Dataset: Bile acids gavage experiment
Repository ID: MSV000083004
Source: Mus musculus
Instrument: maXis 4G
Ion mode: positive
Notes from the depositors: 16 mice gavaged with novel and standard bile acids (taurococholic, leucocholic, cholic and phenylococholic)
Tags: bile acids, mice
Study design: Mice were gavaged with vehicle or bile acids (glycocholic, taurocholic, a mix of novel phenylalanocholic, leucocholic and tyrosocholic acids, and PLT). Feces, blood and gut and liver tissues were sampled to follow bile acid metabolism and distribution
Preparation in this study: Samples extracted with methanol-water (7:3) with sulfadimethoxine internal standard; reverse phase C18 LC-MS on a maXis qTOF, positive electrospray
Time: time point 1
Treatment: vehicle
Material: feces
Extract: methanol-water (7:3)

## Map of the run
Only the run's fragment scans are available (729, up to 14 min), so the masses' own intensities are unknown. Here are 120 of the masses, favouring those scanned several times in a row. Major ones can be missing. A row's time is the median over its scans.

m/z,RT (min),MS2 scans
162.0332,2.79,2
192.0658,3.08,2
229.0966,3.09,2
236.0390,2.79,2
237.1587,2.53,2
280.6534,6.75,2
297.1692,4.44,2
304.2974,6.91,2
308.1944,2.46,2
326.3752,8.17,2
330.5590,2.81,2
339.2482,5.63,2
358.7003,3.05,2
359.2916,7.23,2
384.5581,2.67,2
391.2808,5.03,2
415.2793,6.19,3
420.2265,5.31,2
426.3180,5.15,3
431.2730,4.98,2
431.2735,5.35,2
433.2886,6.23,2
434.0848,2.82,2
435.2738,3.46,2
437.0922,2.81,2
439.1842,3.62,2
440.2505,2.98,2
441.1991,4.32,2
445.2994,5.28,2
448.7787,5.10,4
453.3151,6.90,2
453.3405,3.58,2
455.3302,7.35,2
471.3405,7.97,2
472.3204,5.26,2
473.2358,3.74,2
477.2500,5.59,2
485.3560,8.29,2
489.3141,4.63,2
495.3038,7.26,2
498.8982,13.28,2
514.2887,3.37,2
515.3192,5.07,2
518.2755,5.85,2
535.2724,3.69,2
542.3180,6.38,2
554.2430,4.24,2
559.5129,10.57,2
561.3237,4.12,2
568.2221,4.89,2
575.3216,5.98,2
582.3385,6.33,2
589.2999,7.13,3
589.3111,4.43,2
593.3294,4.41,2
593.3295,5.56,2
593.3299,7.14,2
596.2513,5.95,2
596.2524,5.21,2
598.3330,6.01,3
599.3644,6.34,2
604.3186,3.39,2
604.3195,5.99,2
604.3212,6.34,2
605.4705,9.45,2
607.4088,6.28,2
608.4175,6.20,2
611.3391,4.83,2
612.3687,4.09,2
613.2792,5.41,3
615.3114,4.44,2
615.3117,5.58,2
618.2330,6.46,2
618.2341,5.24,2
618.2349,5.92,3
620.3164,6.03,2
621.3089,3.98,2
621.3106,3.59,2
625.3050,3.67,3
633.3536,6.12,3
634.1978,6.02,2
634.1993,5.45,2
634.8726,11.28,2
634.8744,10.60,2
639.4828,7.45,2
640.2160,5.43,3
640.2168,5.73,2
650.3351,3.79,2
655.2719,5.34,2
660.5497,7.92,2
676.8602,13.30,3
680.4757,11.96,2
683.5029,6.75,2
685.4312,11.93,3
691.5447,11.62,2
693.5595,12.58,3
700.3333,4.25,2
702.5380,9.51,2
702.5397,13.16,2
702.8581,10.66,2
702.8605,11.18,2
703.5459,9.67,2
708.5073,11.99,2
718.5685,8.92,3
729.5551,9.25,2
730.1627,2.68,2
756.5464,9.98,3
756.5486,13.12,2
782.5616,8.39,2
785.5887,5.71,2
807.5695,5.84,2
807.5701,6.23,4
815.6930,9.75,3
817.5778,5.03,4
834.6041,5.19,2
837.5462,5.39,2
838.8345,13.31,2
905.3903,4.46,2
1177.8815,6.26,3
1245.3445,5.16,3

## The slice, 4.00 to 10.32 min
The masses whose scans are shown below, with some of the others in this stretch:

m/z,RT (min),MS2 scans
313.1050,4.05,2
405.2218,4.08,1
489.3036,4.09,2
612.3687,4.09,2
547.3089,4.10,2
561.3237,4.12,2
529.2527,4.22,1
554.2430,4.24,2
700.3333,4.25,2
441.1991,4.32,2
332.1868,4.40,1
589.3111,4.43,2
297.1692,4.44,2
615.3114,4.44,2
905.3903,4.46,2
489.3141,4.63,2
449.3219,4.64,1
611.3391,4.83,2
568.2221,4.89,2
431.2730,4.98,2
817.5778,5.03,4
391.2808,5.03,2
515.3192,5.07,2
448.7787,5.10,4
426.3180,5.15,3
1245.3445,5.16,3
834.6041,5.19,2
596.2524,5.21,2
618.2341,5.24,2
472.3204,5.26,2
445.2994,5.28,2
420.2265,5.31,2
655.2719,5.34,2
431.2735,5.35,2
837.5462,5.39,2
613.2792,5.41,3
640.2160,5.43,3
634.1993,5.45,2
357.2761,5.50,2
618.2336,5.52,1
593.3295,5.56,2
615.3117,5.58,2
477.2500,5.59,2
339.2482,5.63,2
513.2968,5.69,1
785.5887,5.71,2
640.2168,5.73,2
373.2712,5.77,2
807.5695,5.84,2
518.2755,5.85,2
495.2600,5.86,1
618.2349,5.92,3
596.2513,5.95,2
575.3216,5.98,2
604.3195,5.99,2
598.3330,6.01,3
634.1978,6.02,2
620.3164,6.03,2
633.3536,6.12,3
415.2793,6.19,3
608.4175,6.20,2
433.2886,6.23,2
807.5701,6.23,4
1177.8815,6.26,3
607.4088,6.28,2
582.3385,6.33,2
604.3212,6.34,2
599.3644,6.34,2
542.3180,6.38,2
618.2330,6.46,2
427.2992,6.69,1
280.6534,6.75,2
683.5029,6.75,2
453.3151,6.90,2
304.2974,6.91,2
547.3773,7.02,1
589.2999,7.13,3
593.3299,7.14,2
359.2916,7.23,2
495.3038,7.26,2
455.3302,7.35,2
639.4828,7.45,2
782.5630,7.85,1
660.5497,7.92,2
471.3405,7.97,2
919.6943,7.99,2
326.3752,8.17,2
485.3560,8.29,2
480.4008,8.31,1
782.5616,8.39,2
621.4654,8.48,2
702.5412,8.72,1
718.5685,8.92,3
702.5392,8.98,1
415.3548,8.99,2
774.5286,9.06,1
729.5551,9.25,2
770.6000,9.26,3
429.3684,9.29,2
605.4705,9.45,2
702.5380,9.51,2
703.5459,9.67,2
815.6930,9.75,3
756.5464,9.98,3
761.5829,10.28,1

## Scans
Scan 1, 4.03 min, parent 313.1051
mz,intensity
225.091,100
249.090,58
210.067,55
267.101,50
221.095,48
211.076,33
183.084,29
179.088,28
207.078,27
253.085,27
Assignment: Ion C18H17O5+, likely [M+H]+ of C18H16O5; structure open.
Peak assignments: m/z 267.101 C17H15O3+ (loss of CH2O2); m/z 253.085 C16H13O3+ (loss of C2H4O2); m/z 249.090 C17H13O2+ (loss of CH2O2 + H2O); m/z 225.091 C15H13O2+ (loss of C3H4O3); m/z 221.095 C16H13O+ (loss of C2H4O4); m/z 211.076 C14H11O2+; m/z 210.067 C14H10O2+•

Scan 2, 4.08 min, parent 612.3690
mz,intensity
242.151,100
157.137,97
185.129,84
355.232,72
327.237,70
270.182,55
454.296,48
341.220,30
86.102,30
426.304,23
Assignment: Ion C28H50N7O8+, likely [M+H]+ of C28H49N7O8; structure open. A better scan would help confirm this.
Peak assignments: m/z 327.237 C11H31N6O5+; m/z 270.182 C13H24N3O3+; m/z 242.151 C11H20N3O3+; m/z 185.129 C9H17N2O2+

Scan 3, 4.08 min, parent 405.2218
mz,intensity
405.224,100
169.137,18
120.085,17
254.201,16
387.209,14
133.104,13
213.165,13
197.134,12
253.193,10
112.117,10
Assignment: Tentative composition C21H34NaO6+. Another ion of the same compound would help confirm this.

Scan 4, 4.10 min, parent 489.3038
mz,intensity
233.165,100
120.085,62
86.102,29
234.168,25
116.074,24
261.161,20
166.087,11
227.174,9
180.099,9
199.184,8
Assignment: Ion C26H41N4O5+, likely [M+H]+ of C26H40N4O5; structure open.

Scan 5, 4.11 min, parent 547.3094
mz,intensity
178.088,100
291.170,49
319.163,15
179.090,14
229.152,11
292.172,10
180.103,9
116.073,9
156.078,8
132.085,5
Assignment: Ion C28H43N4O7+, likely [M+H]+ of C28H42N4O7; structure open. Much of the strong signal is not assigned to this ion.

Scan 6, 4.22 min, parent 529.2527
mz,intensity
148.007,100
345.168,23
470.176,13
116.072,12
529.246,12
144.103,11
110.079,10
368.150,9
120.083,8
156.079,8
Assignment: Small ions: 144.103 C7H14NO2+.

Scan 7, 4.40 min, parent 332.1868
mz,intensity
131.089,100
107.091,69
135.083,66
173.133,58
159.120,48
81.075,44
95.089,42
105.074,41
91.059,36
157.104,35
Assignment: Small ions: 173.133 C13H17+.

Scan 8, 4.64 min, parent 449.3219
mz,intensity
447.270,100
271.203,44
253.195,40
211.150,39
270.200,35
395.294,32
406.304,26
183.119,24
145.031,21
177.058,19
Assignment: Neutral losses: 3 H2O to 395.294.

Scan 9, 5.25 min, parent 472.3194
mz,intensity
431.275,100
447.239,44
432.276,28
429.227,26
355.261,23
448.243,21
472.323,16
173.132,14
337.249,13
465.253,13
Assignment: No annotation.

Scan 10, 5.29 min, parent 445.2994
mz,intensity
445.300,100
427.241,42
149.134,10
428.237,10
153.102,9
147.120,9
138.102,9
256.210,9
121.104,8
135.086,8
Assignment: Small ions: 149.134 C11H17+.

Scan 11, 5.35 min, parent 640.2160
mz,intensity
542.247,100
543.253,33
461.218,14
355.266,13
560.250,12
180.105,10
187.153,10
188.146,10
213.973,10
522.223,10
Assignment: Neutral losses: H3PO4 to 542.247.

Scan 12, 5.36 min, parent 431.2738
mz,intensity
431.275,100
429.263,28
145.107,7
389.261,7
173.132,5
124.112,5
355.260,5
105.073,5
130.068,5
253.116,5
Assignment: The ion is C24H40NaO5+. A better scan would help confirm this.

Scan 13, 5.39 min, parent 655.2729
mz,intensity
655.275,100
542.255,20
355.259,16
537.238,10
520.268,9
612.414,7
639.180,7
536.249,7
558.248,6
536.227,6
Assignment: Tentative composition C36H39N4O8+. A better scan would help confirm this.
Peak assignments: m/z 655.275 precursor; m/z 558.248 C33H36NO7+ (loss of C3H3N3O); m/z 542.255 C33H36NO6+; m/z 536.249 C30H36N2O7+•; m/z 536.227 C30H34NO8+

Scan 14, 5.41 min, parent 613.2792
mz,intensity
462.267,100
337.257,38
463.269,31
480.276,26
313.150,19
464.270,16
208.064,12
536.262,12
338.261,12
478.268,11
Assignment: Ion C26H49N2O10S2+, likely [M+NH4]+ of C26H45NO10S2; structure open.
Peak assignments: m/z 462.267 C22H40NO9+; m/z 208.064 C7H14NO4S+
Possible structures for C26H45NO10S2 [M+NH4]+ (probability): 3-Sulfocholyltaurine, CC(CCC(=O)NCCS(=O)(=O)O)C1CCC2C3C(O)CC4CC(OS(=O)(=O)O)CCC4(C)C3CC(O)C12C (0.11); CC(CCC(=O)NCCS(=O)(=O)O)C1CCC2C3C(OS(=O)(=O)O)CC4CC(O)CCC4(C)C3CC(O)C12C (0.05); something else (0.84)

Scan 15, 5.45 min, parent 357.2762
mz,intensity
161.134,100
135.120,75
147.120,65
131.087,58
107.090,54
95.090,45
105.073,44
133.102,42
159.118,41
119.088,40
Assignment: The ion is C24H37O2+. Much of the strong signal is not assigned to this ion.

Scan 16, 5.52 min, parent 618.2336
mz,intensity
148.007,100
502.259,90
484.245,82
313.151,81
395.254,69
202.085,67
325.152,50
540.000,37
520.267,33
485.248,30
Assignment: Ion C26H45NNaO10S2+, likely [M+Na]+ of C26H45NO10S2; structure open. A better scan would help confirm this.
Peak assignments: m/z 148.007 C4H6NO3S+
Possible structures for C26H45NO10S2 [M+Na]+ (probability): CC(CCC(=O)NCCS(=O)(=O)O)C1C(O)CC2C3C(O)CC4CC(OS(=O)(=O)O)CCC4(C)C3CCC21C (in silico) (0.10); 3-Sulfocholyltaurine, CC(CCC(=O)NCCS(=O)(=O)O)C1CCC2C3C(O)CC4CC(OS(=O)(=O)O)CCC4(C)C3CC(O)C12C (0.09); something else (0.81)

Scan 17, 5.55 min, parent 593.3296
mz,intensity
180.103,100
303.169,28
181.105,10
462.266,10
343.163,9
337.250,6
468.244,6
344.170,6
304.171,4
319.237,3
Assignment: Tentatively Urobilinogen, CCC1=C(C)C(Cc2[nH]c(Cc3[nH]c(CC4NC(=O)C(C)=C4CC)c(C)c3CCC(=O)O)c(CCC(=O)O)c2C)NC1=O (C33H44N4O6, [M+H]+).
Peak assignments: m/z 462.266 C29H36NO4+; m/z 343.163 C14H23N4O6+; m/z 337.250 C19H33N2O3+; m/z 180.103 C10H14NO2+
Possible structures for C33H44N4O6 [M+H]+ (probability): Urobilinogen, CCC1=C(C)C(Cc2[nH]c(Cc3[nH]c(CC4NC(=O)C(C)=C4CC)c(C)c3CCC(=O)O)c(CCC(=O)O)c2C)NC1=O (0.62); CCC1=C(C)C(Cc2[nH]c(Cc3[nH]c(CC4NC(=O)C(CC)=C4C)c(C)c3CCC(=O)O)c(CCC(=O)O)c2C)NC1=O (0.06); something else (0.32)

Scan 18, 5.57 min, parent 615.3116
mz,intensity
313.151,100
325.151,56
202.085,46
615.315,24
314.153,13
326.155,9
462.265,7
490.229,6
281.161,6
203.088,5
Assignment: Elutes with scan 17, and the two masses fit one molecule, C33H44N4O6, as [M+H]+ there and [M+Na]+ here. [M+Na]+ of C33H44N4O6, probably Urobilinogen, CCC1=C(C)C(Cc2[nH]c(Cc3[nH]c(CC4NC(=O)C(C)=C4CC)c(C)c3CCC(=O)O)c(CCC(=O)O)c2C)NC1=O.
Peak assignments: m/z 615.315 precursor; m/z 490.229 C26H33N3NaO5+; m/z 202.085 C10H13NNaO2+
Possible structures for C33H44N4O6 [M+Na]+ (probability): Urobilinogen, CCC1=C(C)C(Cc2[nH]c(Cc3[nH]c(CC4NC(=O)C(C)=C4CC)c(C)c3CCC(=O)O)c(CCC(=O)O)c2C)NC1=O (0.71); CCC1=C(C)C(Cc2[nH]c(Cc3[nH]c(CC4NC(=O)C(CC)=C4C)c(C)c3CCC(=O)O)c(CCC(=O)O)c2C)NC1=O (0.08); something else (0.21)

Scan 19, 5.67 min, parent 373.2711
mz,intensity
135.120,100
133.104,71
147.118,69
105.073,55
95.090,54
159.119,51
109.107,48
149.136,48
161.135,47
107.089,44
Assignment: The ion is C24H37O3+. Much of the strong signal is not assigned to this ion.

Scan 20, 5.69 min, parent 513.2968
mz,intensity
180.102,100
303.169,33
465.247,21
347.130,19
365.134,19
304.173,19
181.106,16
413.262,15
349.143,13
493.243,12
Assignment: Ranked ion formulas (unconfirmed): C26H45N2O6S+, score 0.14.

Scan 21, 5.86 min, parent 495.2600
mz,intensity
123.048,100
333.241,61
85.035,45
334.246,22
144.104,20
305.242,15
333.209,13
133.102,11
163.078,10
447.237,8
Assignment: Neutral losses: C6H10O5 to 333.209. Small ions: 133.102 C10H13+.

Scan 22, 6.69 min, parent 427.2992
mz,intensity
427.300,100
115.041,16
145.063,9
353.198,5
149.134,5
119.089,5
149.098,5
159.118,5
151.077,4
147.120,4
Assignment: Small ions: 159.118 C12H15+, 149.134 C11H17+.

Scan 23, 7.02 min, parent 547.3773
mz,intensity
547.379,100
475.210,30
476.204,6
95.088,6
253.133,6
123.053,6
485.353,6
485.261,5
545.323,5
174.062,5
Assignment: Tentative composition C27H56NaO9+. Another ion of the same compound would help confirm this.

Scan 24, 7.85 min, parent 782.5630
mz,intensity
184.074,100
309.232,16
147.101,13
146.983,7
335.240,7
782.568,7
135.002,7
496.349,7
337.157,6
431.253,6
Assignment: Probably PC 36:4, C44H80NO8P, as [M+H]+.
Peak assignments: m/z 782.568 precursor; m/z 335.240 C24H31O+; m/z 309.232 C18H31NO3+•; m/z 184.074 C5H15NO4P+; m/z 147.101 C7H15O3+; m/z 146.983 C4H4O4P+

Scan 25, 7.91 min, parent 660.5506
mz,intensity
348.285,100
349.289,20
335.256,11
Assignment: Tentative composition C41H74NO5+.
Peak assignments: m/z 335.256 C21H35O3+

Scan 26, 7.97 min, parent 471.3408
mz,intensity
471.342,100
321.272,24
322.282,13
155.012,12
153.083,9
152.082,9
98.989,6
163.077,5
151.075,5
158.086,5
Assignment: Tentative composition C28H48NaO4+. A better scan would help confirm this.

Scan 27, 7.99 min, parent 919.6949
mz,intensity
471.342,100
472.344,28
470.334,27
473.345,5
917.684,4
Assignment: Tentative composition C56H96NaO8+.
Peak assignments: m/z 471.342 C28H48NaO4+

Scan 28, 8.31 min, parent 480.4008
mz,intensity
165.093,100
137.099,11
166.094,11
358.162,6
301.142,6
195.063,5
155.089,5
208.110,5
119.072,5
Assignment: Small ions: 165.093 C10H13O2+. Ranked ion formulas (unconfirmed): C29H54NO4+, score 0.41.

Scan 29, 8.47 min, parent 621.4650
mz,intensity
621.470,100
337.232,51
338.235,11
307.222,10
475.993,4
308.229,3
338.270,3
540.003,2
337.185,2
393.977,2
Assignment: Tentative composition C35H66NaO7+. A better scan would help confirm this.

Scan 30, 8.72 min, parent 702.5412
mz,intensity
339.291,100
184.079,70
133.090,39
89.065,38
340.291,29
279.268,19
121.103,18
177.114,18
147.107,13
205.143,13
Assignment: Tentative composition C39H77NO7P+.
Peak assignments: m/z 339.291 C21H39O3+; m/z 279.268 C19H35O+; m/z 205.143 C10H21O4+

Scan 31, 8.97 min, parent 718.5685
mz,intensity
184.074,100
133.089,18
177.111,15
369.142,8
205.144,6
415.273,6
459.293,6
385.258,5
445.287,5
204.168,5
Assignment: [M+H]+ of PC O-32:1, C40H80NO7P (rule-based lipid annotation).
Peak assignments: m/z 205.144 C10H21O4+; m/z 184.074 C5H15NO4P+; m/z 133.089 C9H11N+•

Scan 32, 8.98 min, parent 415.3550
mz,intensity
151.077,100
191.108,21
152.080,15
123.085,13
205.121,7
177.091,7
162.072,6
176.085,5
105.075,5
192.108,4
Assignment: Tentative composition C28H47O2+. A better scan would help confirm this. Much of the strong signal is not assigned to this ion.

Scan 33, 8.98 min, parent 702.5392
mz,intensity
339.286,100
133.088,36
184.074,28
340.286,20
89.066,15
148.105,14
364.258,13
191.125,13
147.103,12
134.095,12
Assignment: Tentative composition C39H77NO7P+.

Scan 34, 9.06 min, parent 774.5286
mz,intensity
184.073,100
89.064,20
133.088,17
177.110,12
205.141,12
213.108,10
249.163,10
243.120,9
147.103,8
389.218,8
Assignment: A weak lead: PS 35:2, C41H76NO10P, [M+H]+. A better scan would help confirm this.
Peak assignments: m/z 184.073 C5H15NO4P+; m/z 147.103 C7H15O3+

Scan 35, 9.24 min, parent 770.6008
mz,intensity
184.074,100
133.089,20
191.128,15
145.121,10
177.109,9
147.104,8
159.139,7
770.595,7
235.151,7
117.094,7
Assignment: Lipid: PC O-36:3 (C44H84NO7P, [M+H]+). Only the total of carbons and double bonds is known.
Peak assignments: m/z 191.128 C9H19O4+; m/z 184.074 C5H15NO4P+; m/z 159.139 C9H19O2+; m/z 133.089 C9H11N+•

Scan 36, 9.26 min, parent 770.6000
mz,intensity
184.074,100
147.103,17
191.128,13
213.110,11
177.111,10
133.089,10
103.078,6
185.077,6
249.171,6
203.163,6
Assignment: [M+H]+ of PC O-36:3, C44H84NO7P (rule-based lipid annotation). Sum composition; the individual chains are not resolved.
Peak assignments: m/z 191.128 C9H19O4+; m/z 184.074 C5H15NO4P+; m/z 147.103 C10H13N+•

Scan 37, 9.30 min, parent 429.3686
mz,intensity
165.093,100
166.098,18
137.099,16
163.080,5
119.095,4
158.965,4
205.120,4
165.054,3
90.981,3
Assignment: Ion C29H49O2+, likely [M+H]+ of C29H48O2; structure open. Likely class: Prenol lipids. A better scan would help confirm this.
Peak assignments: m/z 165.093 C10H13O2+
Possible structures (probability): Cc1c(C)c2c(c(C)c1O)CCC(C)(C=CCC(C)CCCC(C)CCCC(C)C)O2 as [M+H]+ (0.11); Cc1c(C)c2c(c(C)c1O)CCC(C)(CCCC(C)CCCC(C)CCCC(C)(C)O)O2 as [M+H-H2O]+ (0.06); 13-hydroxy-alpha-tocopherol, Cc1c(C)c2c(c(C)c1O)CCC(C)(CCCC(C)CCCC(C)CCCC(C)CO)O2 as [M+H-H2O]+ (0.03); something else (0.80)

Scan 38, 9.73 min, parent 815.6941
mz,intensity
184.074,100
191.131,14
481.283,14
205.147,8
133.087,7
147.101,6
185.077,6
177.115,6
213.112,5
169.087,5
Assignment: Level 3: SM 42:1;O2 | C47H95N2O6P | [M+H]+.
Peak assignments: m/z 184.074 C5H15NO4P+; m/z 169.087 C9H13O3+; m/z 147.101 C7H15O3+

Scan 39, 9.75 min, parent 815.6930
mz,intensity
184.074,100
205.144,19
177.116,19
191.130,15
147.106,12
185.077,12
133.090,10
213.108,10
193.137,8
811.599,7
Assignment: Fragments are those of a sphingomyelin. Mass fits SM 42:1;O2, C47H95N2O6P, as [M+H]+.
Peak assignments: m/z 184.074 C5H15NO4P+

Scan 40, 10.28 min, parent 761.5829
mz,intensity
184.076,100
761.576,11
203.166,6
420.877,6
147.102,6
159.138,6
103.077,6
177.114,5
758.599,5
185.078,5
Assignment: Tentative composition C42H83NO8P+. What was isolated is the M+1 isotope of that ion.

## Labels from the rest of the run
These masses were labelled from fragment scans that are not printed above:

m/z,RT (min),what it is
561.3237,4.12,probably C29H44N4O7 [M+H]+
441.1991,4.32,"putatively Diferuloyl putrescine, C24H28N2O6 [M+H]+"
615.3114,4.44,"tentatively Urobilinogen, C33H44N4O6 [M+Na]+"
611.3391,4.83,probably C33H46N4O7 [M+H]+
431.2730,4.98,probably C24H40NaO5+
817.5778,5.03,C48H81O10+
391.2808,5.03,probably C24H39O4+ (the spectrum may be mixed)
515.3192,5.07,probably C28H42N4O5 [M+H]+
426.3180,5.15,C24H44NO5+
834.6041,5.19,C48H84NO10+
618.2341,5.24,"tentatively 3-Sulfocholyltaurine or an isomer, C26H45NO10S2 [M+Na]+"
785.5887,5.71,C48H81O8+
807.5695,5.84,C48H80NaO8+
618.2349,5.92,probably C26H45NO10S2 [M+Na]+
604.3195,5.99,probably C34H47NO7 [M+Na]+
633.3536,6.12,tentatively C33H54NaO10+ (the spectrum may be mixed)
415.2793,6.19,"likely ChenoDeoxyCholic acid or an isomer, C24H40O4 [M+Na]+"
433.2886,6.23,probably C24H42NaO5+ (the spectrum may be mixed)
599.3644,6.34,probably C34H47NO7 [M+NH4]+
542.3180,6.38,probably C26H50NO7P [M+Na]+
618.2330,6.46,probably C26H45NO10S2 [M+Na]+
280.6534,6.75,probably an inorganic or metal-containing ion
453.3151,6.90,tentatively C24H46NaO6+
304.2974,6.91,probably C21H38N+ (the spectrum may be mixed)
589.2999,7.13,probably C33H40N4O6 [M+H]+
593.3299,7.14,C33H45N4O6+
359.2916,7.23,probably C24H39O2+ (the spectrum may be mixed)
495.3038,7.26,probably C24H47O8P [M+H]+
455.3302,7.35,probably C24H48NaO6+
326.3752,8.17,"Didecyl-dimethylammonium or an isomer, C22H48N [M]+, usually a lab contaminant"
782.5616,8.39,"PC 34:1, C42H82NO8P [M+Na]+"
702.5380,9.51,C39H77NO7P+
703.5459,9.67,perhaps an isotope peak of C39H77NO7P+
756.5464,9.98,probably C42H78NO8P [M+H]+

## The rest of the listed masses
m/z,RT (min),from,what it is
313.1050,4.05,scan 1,probably C18H16O5 [M+H]+
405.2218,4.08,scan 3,tentatively C21H34NaO6+
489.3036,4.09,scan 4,probably C26H40N4O5 [M+H]+
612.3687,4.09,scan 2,probably C28H49N7O8 [M+H]+
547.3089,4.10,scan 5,probably C28H42N4O7 [M+H]+ (the spectrum may be mixed)
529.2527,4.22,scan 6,unknown
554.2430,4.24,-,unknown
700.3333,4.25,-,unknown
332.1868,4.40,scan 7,unknown
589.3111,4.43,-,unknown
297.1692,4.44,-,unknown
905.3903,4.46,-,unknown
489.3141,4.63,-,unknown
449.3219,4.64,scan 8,unknown
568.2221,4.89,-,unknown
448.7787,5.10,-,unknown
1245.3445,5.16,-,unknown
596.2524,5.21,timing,probably [M+H]+ of the molecule that gives 618.2341 (tentatively 3-Sulfocholyltaurine or an isomer)
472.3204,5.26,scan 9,unknown
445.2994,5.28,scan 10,unknown
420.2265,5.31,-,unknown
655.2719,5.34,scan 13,tentatively C36H39N4O8+
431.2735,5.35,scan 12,probably C24H40NaO5+
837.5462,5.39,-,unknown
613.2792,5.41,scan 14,probably C26H45NO10S2 [M+NH4]+
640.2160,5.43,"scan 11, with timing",probably [M+2Na-H]+ of the molecule that gives 613.2792 (C26H45NO10S2)
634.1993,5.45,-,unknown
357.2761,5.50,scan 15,probably C24H37O2+ (the spectrum may be mixed)
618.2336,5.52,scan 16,probably C26H45NO10S2 [M+Na]+
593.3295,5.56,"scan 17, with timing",probably [M+H]+ of the molecule that gives 615.3117 (likely Urobilinogen)
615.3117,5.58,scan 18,"likely Urobilinogen, C33H44N4O6 [M+Na]+"
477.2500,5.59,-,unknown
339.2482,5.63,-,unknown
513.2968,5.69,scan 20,unknown
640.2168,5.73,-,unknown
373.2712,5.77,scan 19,probably C24H37O3+ (the spectrum may be mixed)
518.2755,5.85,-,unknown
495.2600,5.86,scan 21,unknown
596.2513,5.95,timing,probably [M+H]+ of the molecule that gives 618.2349 (C26H45NO10S2)
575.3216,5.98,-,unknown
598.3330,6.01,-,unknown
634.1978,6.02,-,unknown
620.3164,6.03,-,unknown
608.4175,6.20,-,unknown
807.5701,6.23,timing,probably [2M+Na]+ of the molecule that gives 415.2793 (likely ChenoDeoxyCholic acid or an isomer)
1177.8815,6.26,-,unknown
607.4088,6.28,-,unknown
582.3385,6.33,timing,probably [M+H]+ of the molecule that gives 599.3644 (C34H47NO7)
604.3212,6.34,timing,probably [M+Na]+ of the molecule that gives 599.3644 (C34H47NO7)
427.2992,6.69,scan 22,unknown
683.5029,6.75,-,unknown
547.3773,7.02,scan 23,tentatively C27H56NaO9+
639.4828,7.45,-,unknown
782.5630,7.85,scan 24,"likely PC 36:4, C44H80NO8P [M+H]+"
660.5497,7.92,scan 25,tentatively C41H74NO5+
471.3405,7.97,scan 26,tentatively C28H48NaO4+
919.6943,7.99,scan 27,tentatively C56H96NaO8+
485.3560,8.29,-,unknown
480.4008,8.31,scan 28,unknown
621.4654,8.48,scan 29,tentatively C35H66NaO7+
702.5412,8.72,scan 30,tentatively C39H77NO7P+
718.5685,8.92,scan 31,"PC O-32:1, C40H80NO7P [M+H]+"
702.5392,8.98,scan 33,tentatively C39H77NO7P+
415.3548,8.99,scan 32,tentatively C28H47O2+ (the spectrum may be mixed)
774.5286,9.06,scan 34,"tentatively PS 35:2, C41H76NO10P [M+H]+"
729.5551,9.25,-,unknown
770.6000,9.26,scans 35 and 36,"PC O-36:3, C44H84NO7P [M+H]+"
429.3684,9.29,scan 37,probably C29H48O2 [M+H]+
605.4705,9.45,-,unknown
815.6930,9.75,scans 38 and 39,"SM 42:1;O2, C47H95N2O6P [M+H]+"
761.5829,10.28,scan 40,perhaps an isotope peak of C42H83NO8P+

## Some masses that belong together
- At 5.24 min, 2 masses probably come from one molecule, tentatively 3-Sulfocholyltaurine or an isomer (C26H45NO10S2): 618.2341 [M+Na]+ and 596.2524 [M+H]+.
- At 5.41 min, 2 masses probably come from one molecule, C26H45NO10S2: 613.2792 [M+NH4]+ and 640.2160 [M+2Na-H]+.
- At 5.58 min, 2 masses probably come from one molecule, likely Urobilinogen (C33H44N4O6): 615.3117 [M+Na]+ and 593.3295 [M+H]+.
- At 5.92 min, 2 masses probably come from one molecule, C26H45NO10S2: 618.2349 [M+Na]+ and 596.2513 [M+H]+.
- At 6.19 min, 2 masses probably come from one molecule, likely ChenoDeoxyCholic acid or an isomer (C24H40O4): 415.2793 [M+Na]+ and 807.5701 [2M+Na]+.
- At 6.34 min, 3 masses probably come from one molecule, C34H47NO7: 599.3644 [M+NH4]+, 582.3385 [M+H]+ and 604.3212 [M+Na]+.